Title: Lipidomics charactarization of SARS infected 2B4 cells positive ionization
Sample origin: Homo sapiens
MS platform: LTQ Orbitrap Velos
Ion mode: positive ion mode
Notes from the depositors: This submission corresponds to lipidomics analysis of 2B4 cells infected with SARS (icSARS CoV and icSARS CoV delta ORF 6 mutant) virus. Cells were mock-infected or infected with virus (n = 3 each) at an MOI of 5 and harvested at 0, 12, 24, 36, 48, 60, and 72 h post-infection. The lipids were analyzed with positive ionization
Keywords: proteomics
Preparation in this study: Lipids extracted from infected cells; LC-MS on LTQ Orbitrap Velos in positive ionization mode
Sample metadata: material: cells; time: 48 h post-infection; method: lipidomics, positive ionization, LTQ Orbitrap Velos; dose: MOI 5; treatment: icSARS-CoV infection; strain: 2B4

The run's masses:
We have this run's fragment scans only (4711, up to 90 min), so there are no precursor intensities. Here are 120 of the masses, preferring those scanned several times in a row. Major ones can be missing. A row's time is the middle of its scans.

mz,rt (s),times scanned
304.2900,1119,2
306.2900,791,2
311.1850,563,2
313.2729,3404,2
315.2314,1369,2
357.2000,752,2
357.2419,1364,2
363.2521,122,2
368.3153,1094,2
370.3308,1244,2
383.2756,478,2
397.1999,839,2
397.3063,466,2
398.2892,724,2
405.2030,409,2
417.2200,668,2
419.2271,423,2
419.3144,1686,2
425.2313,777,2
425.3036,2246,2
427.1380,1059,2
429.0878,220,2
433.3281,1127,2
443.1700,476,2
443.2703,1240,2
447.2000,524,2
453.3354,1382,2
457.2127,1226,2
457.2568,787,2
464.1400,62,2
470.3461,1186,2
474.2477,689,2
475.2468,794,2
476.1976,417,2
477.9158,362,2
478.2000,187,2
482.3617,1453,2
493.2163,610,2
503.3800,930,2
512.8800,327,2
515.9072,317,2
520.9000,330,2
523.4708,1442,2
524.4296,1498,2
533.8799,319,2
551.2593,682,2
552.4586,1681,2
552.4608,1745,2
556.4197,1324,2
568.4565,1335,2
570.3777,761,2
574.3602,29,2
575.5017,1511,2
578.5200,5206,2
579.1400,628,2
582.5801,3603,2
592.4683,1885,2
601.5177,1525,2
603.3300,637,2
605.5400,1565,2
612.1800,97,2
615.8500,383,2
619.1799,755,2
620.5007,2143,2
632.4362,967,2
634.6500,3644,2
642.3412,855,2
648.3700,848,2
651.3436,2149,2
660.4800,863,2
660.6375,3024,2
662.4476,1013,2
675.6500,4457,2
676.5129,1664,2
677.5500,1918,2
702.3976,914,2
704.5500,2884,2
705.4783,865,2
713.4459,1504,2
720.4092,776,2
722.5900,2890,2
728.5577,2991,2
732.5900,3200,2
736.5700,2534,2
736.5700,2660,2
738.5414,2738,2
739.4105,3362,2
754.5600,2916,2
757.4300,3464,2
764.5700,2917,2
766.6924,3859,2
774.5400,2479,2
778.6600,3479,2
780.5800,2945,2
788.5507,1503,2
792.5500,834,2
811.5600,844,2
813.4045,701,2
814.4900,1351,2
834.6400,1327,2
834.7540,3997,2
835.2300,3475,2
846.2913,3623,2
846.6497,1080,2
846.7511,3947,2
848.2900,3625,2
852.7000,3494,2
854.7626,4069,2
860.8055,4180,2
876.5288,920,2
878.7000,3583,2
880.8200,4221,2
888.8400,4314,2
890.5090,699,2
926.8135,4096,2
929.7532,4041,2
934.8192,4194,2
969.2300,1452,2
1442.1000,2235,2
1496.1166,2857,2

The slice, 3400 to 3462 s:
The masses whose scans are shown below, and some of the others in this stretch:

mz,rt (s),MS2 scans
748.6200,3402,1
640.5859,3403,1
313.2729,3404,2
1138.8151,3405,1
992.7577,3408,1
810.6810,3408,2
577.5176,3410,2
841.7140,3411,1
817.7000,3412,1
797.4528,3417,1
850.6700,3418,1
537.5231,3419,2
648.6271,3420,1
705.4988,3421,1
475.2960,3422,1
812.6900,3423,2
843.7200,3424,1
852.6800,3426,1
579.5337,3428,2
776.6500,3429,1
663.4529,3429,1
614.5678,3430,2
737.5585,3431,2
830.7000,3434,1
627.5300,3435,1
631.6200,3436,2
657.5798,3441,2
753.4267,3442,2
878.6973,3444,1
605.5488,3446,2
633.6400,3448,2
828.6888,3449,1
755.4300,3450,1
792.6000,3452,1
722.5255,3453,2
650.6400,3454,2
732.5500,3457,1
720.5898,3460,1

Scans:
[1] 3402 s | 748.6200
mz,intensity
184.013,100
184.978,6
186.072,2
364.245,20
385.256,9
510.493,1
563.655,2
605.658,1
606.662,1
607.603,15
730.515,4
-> Tentative composition C42H87NO7P+. Class: Glycerophospholipids. A better scan would help confirm this.

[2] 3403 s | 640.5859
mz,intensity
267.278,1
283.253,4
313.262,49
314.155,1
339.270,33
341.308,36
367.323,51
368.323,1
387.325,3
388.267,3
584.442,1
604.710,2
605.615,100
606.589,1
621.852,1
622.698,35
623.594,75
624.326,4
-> Ion formula C39H78NO5+; adduct and structure open. Much of the strong signal is not assigned to this ion.

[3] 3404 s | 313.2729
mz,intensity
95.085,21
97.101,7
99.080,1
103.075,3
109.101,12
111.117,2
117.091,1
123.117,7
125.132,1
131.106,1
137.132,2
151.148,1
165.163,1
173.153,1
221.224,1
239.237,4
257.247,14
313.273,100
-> Peaks explained: 257.247 C16H33O2+, 123.117 C9H15+, 109.101 C8H13+, 95.085 C7H11+. Ion formula C19H37O3+; adduct and structure open. Class: Glycerolipids.

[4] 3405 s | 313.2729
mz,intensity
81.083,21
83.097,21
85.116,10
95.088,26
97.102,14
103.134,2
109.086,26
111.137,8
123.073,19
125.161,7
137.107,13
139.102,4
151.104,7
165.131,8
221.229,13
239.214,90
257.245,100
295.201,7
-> Tentative composition C19H37O3+. Much of the strong signal is not assigned to this ion.

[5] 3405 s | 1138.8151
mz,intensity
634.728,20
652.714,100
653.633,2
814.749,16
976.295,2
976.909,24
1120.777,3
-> Tentative composition C60H116NO18+. A better scan would help confirm this.

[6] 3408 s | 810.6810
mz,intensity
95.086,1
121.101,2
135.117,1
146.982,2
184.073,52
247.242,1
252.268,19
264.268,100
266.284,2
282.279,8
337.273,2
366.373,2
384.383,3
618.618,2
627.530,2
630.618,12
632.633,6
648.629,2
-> Peaks explained: 264.268 C18H34N+, 252.268 C17H34N+. Fragments are those of a hexosylceramide. Mass fits HexCer 18:1;O2/24:1, C48H91NO8, as [M+H]+.

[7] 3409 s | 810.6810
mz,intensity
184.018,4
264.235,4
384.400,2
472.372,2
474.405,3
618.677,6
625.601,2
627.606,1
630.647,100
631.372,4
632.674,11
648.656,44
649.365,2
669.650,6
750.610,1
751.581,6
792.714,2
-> Tentative composition C48H92NO8+. A better scan would help confirm this.

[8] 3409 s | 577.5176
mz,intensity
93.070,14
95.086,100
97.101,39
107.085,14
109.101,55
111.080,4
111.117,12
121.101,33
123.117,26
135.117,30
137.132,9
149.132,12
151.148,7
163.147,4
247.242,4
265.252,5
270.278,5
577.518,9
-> Assigned ions: 121.101 C9H13+, 109.101 C8H13+, 97.101 C7H13+, 95.086 C7H11+. Ion formula C37H69O4+; adduct and structure open. Class: Glycerolipids.

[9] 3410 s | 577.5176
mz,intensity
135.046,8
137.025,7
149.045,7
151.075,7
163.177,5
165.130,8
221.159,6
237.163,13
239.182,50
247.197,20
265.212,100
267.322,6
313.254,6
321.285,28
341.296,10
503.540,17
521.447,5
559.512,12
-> Ion formula C37H69O4+; adduct and structure open. A better scan would help confirm this. Much of the strong signal is not assigned to this ion.

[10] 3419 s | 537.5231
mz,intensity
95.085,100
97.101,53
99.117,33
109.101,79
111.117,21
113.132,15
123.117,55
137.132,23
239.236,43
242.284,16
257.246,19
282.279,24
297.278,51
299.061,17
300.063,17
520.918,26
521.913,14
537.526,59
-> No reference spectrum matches. Ranked ion formulas (unconfirmed): C35H69O3+ 0.72. The first would be C35H68O3 as [M+H]+. If C35H69O3+: fragments: 297.278 C19H37O2+, 239.236 C16H31O+, 123.117 C9H15+, 109.101 C8H13+, 97.101 C7H13+, 95.085 C7H11+.

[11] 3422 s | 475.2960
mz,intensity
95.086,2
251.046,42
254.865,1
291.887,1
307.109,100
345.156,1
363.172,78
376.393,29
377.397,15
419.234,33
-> Assigned product ions: 419.234 C24H36O4P+, 363.172 C20H28O4P+, 307.109 C16H20O4P+, 251.046 C12H12O4P+. C28H44O4P+; most likely C28H43O4P as [M+H]+. No structure assigned. Class: Organic phosphoric acids and derivatives.
Candidates for C28H43O4P [M+H]+, with the chance of each:
- bis(2,4-ditert-butylphenyl) hydrogen phosphate, CC(C)(C)c1ccc(OP(=O)(O)Oc2ccc(C(C)(C)C)cc2C(C)(C)C)c(C(C)(C)C)c1 0.35
- something else 0.65

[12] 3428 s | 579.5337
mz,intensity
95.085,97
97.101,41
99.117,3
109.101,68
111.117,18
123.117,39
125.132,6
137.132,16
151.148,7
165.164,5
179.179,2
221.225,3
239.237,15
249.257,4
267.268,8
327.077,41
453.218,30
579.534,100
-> Assigned ions: 123.117 C9H15+, 109.101 C8H13+, 97.101 C7H13+, 95.085 C7H11+. Tentative composition C37H71O4+.

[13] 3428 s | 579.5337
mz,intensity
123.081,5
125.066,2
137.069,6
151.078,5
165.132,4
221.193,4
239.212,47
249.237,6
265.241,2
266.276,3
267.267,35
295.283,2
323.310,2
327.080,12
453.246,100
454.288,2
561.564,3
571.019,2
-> Ion formula C37H71O4+; adduct and structure open. A better scan would help confirm this.

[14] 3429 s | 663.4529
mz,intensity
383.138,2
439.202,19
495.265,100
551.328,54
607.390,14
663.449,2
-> Assigned product ions: 551.328 C34H48O4P+, 495.265 C30H40O4P+. Neutral formula C42H63O4P ([M+H]+); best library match Tris(2,4-di-tert-butylphenyl)phosphate, SMILES CC(C)(C)c1ccc(OP(=O)(Oc2ccc(C(C)(C)C)cc2C(C)(C)C)Oc2ccc(C(C)(C)C)cc2C(C)(C)C)c(C(C)(C)C)c1.

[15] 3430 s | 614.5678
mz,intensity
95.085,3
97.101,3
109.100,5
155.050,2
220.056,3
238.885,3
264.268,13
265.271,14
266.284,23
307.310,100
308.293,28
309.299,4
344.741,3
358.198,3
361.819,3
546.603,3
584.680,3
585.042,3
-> Tentative composition C37H76NO5+. A better scan would help confirm this.

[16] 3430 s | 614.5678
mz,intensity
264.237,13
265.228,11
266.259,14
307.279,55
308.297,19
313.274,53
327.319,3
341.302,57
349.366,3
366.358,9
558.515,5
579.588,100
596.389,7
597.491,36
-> Tentative composition C37H76NO5+. A better scan would help confirm this.

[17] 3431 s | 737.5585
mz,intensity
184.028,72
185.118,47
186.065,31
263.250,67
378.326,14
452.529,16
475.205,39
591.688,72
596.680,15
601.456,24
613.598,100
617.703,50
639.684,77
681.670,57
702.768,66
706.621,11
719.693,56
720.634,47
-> Tentative composition C42H78N2O6P+. A better scan would help confirm this.

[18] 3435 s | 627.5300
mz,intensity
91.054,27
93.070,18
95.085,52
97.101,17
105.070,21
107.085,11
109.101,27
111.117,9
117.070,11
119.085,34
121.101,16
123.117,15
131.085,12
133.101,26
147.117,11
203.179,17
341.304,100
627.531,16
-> Fragment formulas: 341.304 C21H41O3+, 133.101 C10H13+, 119.085 C9H11+, 109.101 C8H13+, 95.085 C7H11+, 91.054 C7H7+. C41H71O4+; most likely C41H72O5 as [M+H-H2O]+. No structure assigned. Class: Glycerolipids.

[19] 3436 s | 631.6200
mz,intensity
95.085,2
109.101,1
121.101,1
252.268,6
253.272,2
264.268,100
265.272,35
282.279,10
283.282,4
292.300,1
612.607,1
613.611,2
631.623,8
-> A weak lead: Cer 42:2;O2, C42H81NO3, [M+H-H2O]+. What was isolated is the M+1 isotope of that ion.

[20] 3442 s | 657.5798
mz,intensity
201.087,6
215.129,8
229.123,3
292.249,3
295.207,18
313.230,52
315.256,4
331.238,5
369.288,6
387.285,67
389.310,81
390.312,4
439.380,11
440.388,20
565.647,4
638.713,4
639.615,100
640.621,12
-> Ion formula C43H77O4+; adduct and structure open. A better scan would help confirm this. Much of the strong signal is not assigned to this ion.

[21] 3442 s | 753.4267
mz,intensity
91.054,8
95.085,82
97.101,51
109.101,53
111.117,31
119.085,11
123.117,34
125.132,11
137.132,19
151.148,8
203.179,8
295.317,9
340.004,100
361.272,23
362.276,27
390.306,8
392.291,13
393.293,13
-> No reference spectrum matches. Formula: undetermined. Low-mass fragments fit 123.117 C9H15+, 111.117 C8H15+, 109.101 C8H13+, 97.101 C7H13+, 95.085 C7H11+.

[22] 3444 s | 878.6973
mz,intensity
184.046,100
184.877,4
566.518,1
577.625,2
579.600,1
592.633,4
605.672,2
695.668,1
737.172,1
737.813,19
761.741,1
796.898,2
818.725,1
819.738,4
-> Tentative composition C52H97NO7P+. A better scan would help confirm this.

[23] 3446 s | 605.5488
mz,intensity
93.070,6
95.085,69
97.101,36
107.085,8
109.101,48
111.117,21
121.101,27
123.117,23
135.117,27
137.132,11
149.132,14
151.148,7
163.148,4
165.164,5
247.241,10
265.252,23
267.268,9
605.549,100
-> C39H73O4+; most likely C39H74O5 as [M+H-H2O]+. No structure assigned. Class: Glycerolipids.

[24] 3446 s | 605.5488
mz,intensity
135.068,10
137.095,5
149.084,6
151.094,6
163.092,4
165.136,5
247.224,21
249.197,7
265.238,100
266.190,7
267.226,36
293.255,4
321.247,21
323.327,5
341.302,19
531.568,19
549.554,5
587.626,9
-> Ion formula C39H73O4+; adduct and structure open. A better scan would help confirm this. Much of the strong signal is not assigned to this ion.

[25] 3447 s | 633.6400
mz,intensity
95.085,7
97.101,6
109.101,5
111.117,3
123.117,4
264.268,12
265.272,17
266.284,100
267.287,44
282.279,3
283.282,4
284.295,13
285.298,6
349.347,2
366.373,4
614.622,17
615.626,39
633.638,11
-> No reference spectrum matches. Formula: undetermined. Low-mass fragments fit 97.101 C7H13+, 95.085 C7H11+.

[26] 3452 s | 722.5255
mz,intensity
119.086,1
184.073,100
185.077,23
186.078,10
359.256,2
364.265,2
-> Tentative composition C45H73NO4P+. This ion alone may not settle the call.

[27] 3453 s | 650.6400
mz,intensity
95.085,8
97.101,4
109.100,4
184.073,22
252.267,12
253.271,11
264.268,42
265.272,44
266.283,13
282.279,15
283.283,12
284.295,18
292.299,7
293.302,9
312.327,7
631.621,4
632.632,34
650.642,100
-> Peaks explained: 632.632 C42H82NO2+, 264.268 C18H34N+. ceramide; Cer 18:1;O2/24:0; C42H83NO3; [M+H]+.

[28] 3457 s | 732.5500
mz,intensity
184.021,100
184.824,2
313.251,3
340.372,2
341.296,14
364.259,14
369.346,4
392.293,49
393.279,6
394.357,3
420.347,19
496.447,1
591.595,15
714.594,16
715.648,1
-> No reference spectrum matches. Ranked ion formulas (unconfirmed): C40H79NO8P+ 0.40.

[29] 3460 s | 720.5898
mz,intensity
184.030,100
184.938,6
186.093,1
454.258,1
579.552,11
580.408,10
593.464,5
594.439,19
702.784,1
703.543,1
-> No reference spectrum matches. Ranked ion formulas (unconfirmed): C40H83NO7P+ 0.37.

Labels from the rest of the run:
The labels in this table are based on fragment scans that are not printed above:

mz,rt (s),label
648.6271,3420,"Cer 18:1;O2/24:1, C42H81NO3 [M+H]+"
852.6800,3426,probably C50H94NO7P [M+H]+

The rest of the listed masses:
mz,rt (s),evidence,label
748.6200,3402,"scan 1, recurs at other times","tentatively C42H87NO7P+ (perhaps background, or a peak's tail)"
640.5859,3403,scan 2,probably C39H78NO5+ (the spectrum may be mixed)
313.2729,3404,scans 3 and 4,C19H37O3+
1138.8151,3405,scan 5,tentatively C60H116NO18+
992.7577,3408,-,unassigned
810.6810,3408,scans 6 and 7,"HexCer 18:1;O2/24:1, C48H91NO8 [M+H]+"
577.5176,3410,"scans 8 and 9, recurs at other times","C37H69O4+ (perhaps background, or a peak's tail)"
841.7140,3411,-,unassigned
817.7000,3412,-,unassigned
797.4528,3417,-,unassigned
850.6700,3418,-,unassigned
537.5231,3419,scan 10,unassigned
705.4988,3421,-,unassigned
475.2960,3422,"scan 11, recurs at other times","probably C28H43O4P [M+H]+ (perhaps background, or a peak's tail)"
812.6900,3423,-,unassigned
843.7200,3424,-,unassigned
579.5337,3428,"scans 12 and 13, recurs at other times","tentatively C37H71O4+ (perhaps background, or a peak's tail)"
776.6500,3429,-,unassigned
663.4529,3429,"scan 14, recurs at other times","putatively Tris(2,4-di-tert-butylphenyl)phosphate, C42H63O4P [M+H]+, usually a lab contaminant (perhaps background, or a peak's tail)"
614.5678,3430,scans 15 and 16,tentatively C37H76NO5+
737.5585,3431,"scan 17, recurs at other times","tentatively C42H78N2O6P+ (perhaps background, or a peak's tail)"
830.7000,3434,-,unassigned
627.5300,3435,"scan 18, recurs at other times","probably C41H72O5 [M+H-H2O]+ (perhaps background, or a peak's tail)"
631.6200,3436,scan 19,perhaps an isotope peak of C42H80NO2+
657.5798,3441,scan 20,probably C43H77O4+ (the spectrum may be mixed)
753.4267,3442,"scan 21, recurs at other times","unassigned (perhaps background, or a peak's tail)"
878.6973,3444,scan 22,tentatively C52H97NO7P+
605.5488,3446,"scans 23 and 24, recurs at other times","probably C39H74O5 [M+H-H2O]+ (perhaps background, or a peak's tail)"
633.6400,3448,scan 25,unassigned
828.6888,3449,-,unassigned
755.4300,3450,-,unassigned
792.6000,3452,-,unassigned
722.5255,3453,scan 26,tentatively C45H73NO4P+
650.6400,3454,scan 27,"Cer 18:1;O2/24:0, C42H83NO3 [M+H]+"
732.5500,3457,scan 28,unassigned
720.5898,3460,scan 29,unassigned